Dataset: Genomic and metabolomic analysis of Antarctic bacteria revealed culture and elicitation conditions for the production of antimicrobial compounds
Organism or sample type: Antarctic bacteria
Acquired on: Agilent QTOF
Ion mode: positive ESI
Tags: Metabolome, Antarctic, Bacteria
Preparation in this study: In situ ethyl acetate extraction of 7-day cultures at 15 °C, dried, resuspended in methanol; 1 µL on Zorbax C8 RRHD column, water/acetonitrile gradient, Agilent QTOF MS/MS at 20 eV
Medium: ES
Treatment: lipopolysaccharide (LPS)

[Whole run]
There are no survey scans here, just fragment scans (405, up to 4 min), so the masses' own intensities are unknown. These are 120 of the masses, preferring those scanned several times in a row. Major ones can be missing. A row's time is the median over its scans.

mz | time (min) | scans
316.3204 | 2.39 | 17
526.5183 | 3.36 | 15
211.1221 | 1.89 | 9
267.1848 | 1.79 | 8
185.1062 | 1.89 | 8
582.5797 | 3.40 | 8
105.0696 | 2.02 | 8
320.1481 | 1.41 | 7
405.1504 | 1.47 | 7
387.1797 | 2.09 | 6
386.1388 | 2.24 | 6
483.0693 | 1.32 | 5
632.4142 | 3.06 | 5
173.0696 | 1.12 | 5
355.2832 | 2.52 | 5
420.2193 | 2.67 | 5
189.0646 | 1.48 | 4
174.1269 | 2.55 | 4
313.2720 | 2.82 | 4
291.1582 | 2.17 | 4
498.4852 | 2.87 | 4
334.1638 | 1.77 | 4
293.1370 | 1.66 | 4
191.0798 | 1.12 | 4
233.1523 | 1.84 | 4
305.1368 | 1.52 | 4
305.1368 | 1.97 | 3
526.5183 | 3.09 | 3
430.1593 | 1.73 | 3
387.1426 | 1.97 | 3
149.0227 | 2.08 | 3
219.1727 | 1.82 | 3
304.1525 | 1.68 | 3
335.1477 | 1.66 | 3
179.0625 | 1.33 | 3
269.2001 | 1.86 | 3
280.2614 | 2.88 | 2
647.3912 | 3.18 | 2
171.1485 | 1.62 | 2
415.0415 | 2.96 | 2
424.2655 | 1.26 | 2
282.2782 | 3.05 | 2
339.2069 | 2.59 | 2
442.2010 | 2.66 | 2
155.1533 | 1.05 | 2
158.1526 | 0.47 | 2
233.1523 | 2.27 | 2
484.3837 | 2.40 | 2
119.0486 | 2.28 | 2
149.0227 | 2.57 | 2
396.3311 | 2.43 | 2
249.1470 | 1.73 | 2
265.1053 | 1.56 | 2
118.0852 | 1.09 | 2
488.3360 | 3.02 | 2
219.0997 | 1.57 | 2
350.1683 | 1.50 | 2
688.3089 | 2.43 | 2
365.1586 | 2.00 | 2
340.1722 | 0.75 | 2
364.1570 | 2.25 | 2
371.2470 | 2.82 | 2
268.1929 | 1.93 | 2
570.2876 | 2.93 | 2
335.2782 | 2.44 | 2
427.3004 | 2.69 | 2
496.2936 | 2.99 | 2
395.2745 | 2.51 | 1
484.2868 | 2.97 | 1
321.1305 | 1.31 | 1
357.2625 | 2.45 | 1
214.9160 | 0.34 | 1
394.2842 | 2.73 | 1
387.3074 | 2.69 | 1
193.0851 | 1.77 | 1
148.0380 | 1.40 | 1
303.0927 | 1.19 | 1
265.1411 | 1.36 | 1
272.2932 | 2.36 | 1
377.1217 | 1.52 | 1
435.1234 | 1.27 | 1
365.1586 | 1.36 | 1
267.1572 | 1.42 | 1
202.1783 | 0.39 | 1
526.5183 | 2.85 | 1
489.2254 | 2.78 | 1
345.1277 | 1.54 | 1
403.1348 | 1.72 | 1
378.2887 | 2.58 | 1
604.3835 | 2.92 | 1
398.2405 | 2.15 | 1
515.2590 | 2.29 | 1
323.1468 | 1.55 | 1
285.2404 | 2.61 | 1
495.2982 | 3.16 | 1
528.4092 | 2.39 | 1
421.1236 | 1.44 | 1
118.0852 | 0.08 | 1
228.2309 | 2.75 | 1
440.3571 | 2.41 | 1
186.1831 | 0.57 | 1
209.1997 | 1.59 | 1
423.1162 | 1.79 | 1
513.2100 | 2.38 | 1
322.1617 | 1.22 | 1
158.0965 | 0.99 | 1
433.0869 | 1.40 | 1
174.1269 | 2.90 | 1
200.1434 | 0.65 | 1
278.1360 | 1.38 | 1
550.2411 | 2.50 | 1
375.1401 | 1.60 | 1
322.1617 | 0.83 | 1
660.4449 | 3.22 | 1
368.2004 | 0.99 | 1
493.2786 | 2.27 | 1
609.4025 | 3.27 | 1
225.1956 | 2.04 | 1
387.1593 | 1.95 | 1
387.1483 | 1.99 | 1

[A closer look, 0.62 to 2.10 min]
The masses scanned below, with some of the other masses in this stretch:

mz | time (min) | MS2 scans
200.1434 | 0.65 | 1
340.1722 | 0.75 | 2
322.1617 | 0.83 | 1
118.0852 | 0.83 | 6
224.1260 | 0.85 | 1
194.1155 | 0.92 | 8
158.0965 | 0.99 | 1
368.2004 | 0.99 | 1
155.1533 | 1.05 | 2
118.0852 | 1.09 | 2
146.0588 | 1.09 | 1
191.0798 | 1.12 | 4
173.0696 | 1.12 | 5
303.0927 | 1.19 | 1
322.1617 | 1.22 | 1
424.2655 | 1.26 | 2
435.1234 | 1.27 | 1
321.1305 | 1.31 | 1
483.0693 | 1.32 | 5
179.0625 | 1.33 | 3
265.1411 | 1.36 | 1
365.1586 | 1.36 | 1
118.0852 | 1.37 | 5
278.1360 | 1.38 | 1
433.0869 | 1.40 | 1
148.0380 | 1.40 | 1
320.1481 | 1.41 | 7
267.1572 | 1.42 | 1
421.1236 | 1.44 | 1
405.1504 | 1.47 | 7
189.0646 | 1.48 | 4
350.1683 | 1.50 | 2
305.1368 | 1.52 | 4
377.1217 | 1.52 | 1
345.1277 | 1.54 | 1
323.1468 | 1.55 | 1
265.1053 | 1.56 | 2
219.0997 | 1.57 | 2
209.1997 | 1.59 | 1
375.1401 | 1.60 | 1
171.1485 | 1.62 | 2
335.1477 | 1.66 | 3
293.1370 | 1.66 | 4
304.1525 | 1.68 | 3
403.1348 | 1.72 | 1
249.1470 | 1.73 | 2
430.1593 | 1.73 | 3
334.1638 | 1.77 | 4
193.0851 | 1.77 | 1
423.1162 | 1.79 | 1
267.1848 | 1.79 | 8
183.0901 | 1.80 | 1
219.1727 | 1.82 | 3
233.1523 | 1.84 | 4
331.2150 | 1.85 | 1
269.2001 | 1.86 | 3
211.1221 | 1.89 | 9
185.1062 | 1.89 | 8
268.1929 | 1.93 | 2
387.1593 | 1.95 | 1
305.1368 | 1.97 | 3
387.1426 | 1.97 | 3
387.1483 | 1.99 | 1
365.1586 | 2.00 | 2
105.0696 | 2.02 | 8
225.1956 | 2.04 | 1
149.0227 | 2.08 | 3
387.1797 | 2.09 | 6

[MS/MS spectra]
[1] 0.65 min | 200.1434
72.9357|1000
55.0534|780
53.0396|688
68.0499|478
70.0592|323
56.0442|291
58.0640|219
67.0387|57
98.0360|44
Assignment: Small ions: 68.0499 C4H6N+, 55.0534 C4H7+, 53.0396 C4H5+.

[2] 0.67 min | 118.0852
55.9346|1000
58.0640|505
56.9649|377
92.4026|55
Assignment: Composition C5H12NO2+; not identified further. Much of the strong signal is not assigned to this ion.

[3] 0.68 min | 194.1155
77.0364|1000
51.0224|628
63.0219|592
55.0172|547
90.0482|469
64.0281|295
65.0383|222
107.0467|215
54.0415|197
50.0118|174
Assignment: Composition C11H16NO2+; not identified further. This scan alone may not settle the call. Much of the strong signal is not assigned to this ion.

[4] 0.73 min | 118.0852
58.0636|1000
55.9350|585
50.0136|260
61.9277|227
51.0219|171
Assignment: Tentative composition C5H12NO2+.
Peak assignments: 58.0636 C3H8N+ loss of C2H4O2; 51.0219 C4H3+

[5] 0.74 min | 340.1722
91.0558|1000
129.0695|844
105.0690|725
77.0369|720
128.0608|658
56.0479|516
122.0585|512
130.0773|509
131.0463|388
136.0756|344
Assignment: Tentative composition C17H26NO6+. Another ion of the same compound would help confirm this.
Peak assignments: 136.0756 C8H10NO+; 129.0695 C10H9+; 122.0585 C7H8NO+; 105.0690 C8H9+; 77.0369 C6H5+; 56.0479 C3H6N+

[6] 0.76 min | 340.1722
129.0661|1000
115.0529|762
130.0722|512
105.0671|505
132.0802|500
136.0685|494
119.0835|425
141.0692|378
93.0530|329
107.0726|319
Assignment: Tentative composition C17H26NO6+. Another ion of the same compound would help confirm this.
Peak assignments: 141.0692 C11H9+; 132.0802 C9H10N+; 119.0835 C9H11+; 115.0529 C9H7+; 93.0530 C3H9O3+

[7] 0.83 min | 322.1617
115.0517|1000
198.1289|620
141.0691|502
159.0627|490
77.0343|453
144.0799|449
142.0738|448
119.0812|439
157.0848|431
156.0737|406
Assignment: Tentative composition C17H24NO5+. This scan alone may not settle the call.

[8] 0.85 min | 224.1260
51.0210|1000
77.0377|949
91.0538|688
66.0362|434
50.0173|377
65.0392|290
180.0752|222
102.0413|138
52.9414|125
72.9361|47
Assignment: Composition C12H18NO3+; not identified further. This scan alone may not settle the call. Much of the strong signal is not assigned to this ion.

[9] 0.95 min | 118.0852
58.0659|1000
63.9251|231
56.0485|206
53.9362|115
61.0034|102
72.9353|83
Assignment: Tentative composition C5H12NO2+. Class: Carboxylic acids and derivatives.
Peak assignments: 58.0659 C3H8N+ loss of C2H4O2; 56.0485 C3H6N+ loss of C2H6O2

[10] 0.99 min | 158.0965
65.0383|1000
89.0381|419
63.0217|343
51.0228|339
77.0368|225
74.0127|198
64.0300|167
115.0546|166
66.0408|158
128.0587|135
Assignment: Ranked ion formulas (unconfirmed): C11H12N+, score 0.91. The first would be C11H11N as [M+H]+. Assuming C11H12N+: assigned product ions: 115.0546 C9H7+, 89.0381 C7H5+, 77.0368 C6H5+, 65.0383 C5H5+, 63.0217 C5H3+, 51.0228 C4H3+.

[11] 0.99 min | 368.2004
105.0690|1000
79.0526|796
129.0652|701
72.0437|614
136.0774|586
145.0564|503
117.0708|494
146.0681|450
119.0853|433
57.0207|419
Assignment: Small ions: 119.0853 C9H11+, 72.0437 C3H6NO+.

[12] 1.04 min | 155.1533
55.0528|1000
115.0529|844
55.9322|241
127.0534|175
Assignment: Tentative composition C9H19N2+. Much of the strong signal is not assigned to this ion.

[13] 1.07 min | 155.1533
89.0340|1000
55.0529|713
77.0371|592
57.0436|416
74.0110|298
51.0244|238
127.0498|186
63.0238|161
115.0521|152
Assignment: Composition C9H19N2+; not identified further. This scan alone may not settle the call.
Peak assignments: 77.0371 C6H5+; 63.0238 C5H3+; 57.0436 C2H5N2+ loss of C7H14; 55.0529 C4H7+

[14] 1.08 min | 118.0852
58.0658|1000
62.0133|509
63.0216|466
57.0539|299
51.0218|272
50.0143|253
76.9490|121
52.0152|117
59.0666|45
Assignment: Tentative composition C5H12NO2+.
Peak assignments: 58.0658 C3H8N+ loss of C2H4O2; 51.0218 C4H3+

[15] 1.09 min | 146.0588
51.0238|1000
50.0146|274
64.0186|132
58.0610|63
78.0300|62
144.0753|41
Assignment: Composition C9H8NO+; not identified further. This scan alone may not settle the call.
Peak assignments: 64.0186 C4H2N+ loss of C5H6O; 51.0238 C4H3+ loss of C5H5NO

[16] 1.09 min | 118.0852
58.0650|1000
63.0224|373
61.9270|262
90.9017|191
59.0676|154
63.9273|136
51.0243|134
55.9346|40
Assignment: Composition C5H12NO2+; not identified further. This scan alone may not settle the call.
Peak assignments: 58.0650 C3H8N+ loss of C2H4O2; 51.0243 C4H3+

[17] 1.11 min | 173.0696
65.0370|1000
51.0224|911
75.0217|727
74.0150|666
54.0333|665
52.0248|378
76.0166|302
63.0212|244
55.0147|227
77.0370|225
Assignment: Ion C10H9N2O+, likely [M+H]+ of C10H8N2O; structure open.
Peak assignments: 77.0370 C6H5+ loss of C4H4N2O; 65.0370 C5H5+; 63.0212 C5H3+; 54.0333 C3H4N+; 51.0224 C4H3+

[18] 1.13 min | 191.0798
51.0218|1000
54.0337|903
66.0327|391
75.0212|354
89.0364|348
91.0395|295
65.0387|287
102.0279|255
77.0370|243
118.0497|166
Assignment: Ion C10H11N2O2+, likely [M+H]+ of C10H10N2O2; structure open.
Peak assignments: 77.0370 C6H5+; 66.0327 C4H4N+; 65.0387 C5H5+; 54.0337 C3H4N+; 51.0218 C4H3+

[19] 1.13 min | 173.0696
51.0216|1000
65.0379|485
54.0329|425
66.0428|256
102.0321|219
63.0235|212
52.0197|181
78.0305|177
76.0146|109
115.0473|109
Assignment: Appears at about the same time as scan 18, and together they fit one molecule, C10H10N2O2, as [M+H]+ there and [M+H-H2O]+ here. The ion is then C10H9N2O+.
Peak assignments: 102.0321 C7H4N+ loss of C3H5NO; 65.0379 C5H5+; 63.0235 C5H3+; 54.0329 C3H4N+; 52.0197 C3H2N+; 51.0216 C4H3+

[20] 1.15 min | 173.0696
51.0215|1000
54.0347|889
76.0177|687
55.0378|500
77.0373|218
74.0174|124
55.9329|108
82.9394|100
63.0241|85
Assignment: Comes out with scan 18, and together they fit one molecule, C10H10N2O2, as [M+H]+ there and [M+H-H2O]+ here. That would make the ion C10H9N2O+.
Peak assignments: 77.0373 C6H5+ loss of C4H4N2O; 63.0241 C5H3+; 54.0347 C3H4N+; 51.0215 C4H3+

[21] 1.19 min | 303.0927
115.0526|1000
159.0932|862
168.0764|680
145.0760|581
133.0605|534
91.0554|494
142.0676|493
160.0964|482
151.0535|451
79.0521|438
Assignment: Unknown.

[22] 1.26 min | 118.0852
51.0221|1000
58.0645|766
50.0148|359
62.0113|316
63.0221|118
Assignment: Tentative composition C5H12NO2+. Class: Carboxylic acids and derivatives.
Peak assignments: 58.0645 C3H8N+ loss of C2H4O2; 51.0221 C4H3+

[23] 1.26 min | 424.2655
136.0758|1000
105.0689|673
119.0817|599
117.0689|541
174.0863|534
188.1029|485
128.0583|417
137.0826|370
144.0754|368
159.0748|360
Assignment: Unassigned.

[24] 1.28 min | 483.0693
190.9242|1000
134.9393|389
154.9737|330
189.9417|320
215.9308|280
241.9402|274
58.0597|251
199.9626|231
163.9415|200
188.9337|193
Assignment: Likely inorganic or metal-containing ion. This scan alone may not settle the call.

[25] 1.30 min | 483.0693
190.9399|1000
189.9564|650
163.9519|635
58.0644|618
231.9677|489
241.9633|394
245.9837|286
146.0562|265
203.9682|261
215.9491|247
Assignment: Likely inorganic or metal-containing ion. This scan alone may not settle the call.

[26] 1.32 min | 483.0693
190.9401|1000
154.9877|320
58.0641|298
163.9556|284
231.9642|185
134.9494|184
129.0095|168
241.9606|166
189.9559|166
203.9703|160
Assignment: Likely inorganic or metal-containing ion.

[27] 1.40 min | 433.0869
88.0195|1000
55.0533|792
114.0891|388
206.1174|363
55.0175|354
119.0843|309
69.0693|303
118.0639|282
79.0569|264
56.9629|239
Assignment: Small ions: 69.0693 C5H9+, 55.0533 C4H7+, 55.0175 C3H3O+.

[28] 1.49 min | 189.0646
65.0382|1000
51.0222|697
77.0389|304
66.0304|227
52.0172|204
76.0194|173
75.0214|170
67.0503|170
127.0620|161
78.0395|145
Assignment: Ion C10H9N2O2+, likely [M+H]+ of C10H8N2O2; structure open.
Peak assignments: 77.0389 C6H5+; 65.0382 C5H5+; 52.0172 C3H2N+; 51.0222 C4H3+
Ranked candidates for C10H8N2O2 [M+H]+: 0.18 6-hydroxy-2-phenylpyridazin-3-one, O=c1ccc(O)nn1-c1ccccc1; 0.06 2-Acetyl-4(3H)-quinazolinone, CC(=O)c1nc2ccccc2c(=O)[nH]1; 0.76 not listed

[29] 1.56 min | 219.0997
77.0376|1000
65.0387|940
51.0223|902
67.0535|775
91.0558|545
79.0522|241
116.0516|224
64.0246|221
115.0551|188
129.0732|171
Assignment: Composition C13H15O3+; not identified further.
Peak assignments: 115.0551 C9H7+; 77.0376 C6H5+; 67.0535 C5H7+; 65.0387 C5H5+; 51.0223 C4H3+

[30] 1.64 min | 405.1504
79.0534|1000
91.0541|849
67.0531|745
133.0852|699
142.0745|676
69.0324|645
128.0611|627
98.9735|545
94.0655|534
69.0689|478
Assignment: Small ions: 94.0655 C6H8N+, 91.0541 C7H7+, 69.0689 C5H9+. Possible markers: 91.0541 (benzyl or tropylium).

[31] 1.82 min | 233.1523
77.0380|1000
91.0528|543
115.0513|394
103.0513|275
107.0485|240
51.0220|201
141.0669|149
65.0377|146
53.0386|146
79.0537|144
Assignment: Ion C15H21O2+, likely [M+H]+ of C15H20O2; structure open.
Peak assignments: 107.0485 C7H7O+; 91.0528 C7H7+; 79.0537 C6H7+; 77.0380 C6H5+; 65.0377 C5H5+; 53.0386 C4H5+; 51.0220 C4H3+

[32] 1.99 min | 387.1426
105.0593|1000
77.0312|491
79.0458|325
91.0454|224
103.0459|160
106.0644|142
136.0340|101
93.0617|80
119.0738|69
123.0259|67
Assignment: Tentative composition C19H24NaO7+. Another ion of the same compound would help confirm this. Much of the strong signal is not assigned to this ion.

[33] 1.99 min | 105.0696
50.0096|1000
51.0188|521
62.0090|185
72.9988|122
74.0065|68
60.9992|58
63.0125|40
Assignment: Composition C8H9+; not identified further. Much of the strong signal is not assigned to this ion.

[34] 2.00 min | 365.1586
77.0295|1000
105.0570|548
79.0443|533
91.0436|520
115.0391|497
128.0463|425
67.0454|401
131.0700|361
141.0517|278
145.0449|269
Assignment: Tentative composition C19H25O7+. This scan alone may not settle the call. Much of the strong signal is not assigned to this ion.

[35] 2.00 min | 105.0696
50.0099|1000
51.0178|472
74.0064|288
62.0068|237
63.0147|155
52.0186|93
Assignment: Composition C8H9+; not identified further. Much of the strong signal is not assigned to this ion.

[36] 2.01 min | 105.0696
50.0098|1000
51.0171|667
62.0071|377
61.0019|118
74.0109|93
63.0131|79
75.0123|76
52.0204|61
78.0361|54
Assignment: Composition C8H9+; not identified further. Much of the strong signal is not assigned to this ion.

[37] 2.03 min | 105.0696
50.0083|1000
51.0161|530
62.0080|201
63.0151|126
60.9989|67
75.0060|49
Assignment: Composition C8H9+; not identified further. Much of the strong signal is not assigned to this ion.

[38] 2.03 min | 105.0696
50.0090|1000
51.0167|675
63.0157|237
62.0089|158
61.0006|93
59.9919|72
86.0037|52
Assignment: Composition C8H9+; not identified further. Much of the strong signal is not assigned to this ion.

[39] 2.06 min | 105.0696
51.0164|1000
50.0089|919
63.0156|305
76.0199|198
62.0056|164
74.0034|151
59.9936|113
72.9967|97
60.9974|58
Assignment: Composition C8H9+; not identified further. Much of the strong signal is not assigned to this ion.

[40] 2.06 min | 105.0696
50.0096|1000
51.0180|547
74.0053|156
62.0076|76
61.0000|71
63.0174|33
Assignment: Composition C8H9+; not identified further. Much of the strong signal is not assigned to this ion.

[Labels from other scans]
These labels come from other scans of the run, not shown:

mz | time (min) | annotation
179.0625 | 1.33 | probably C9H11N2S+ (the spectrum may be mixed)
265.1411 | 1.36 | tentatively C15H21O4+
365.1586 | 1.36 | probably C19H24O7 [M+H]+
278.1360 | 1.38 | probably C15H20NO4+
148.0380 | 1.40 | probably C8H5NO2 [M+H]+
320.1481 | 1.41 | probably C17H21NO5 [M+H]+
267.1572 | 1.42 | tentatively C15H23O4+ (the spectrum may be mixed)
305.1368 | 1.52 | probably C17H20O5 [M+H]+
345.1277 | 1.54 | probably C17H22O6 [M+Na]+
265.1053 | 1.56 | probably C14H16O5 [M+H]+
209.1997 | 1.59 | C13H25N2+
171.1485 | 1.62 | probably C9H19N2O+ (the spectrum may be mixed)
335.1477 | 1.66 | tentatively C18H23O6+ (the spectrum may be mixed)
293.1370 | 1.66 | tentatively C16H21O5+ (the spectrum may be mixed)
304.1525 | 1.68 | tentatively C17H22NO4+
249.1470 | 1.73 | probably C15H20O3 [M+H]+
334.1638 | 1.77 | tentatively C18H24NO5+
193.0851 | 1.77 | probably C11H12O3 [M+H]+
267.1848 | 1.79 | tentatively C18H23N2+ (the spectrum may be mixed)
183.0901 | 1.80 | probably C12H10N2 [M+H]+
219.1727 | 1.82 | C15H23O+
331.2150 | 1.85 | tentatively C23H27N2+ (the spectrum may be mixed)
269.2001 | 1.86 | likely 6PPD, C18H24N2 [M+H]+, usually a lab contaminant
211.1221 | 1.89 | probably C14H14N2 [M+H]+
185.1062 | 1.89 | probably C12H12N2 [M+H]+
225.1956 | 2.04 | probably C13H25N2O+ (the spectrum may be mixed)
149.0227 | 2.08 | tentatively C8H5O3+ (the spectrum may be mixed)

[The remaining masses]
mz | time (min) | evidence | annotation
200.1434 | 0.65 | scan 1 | unlabelled
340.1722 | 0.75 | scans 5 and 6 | tentatively C17H26NO6+
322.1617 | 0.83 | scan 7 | tentatively C17H24NO5+
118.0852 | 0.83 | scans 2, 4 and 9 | probably C5H12NO2+ (the spectrum may be mixed)
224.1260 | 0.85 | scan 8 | probably C12H18NO3+ (the spectrum may be mixed)
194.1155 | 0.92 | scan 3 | probably C11H16NO2+ (the spectrum may be mixed)
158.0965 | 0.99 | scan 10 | unlabelled
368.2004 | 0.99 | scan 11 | unlabelled
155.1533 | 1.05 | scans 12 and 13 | tentatively C9H19N2+ (the spectrum may be mixed)
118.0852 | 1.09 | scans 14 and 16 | tentatively C5H12NO2+
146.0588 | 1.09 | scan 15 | probably C9H8NO+
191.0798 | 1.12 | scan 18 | probably C10H10N2O2 [M+H]+
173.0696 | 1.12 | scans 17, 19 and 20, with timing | probably [M+H-H2O]+ of the molecule that gives 191.0798 (C10H10N2O2)
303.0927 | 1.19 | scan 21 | unlabelled
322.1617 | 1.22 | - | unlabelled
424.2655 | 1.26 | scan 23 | unlabelled
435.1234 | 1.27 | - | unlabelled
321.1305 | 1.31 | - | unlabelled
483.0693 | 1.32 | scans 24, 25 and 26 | probably an inorganic or metal-containing ion
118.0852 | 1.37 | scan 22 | tentatively C5H12NO2+
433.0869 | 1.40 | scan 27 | unlabelled
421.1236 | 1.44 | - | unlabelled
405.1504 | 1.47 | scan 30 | unlabelled
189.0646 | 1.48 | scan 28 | probably C10H8N2O2 [M+H]+
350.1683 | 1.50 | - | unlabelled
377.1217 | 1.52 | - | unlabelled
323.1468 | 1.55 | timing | probably [M+H]+ of the molecule that gives 345.1277 (C17H22O6)
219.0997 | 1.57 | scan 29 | C13H15O3+
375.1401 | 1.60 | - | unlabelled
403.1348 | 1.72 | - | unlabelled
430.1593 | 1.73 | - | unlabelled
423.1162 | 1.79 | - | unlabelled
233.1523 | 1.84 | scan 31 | probably C15H20O2 [M+H]+
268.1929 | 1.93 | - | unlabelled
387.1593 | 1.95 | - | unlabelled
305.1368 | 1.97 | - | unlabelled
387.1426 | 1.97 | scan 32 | tentatively C19H24NaO7+ (the spectrum may be mixed)
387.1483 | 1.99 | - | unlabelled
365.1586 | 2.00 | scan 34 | tentatively C19H25O7+ (the spectrum may be mixed)
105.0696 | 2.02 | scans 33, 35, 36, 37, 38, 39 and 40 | probably C8H9+ (the spectrum may be mixed)
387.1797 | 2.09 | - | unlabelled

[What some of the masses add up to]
- At 1.12 min, 2 masses probably come from one molecule, C10H10N2O2: 191.0798 [M+H]+ and 173.0696 [M+H-H2O]+.
- At 1.54 min, 2 masses probably come from one molecule, C17H22O6: 345.1277 [M+Na]+ and 323.1468 [M+H]+.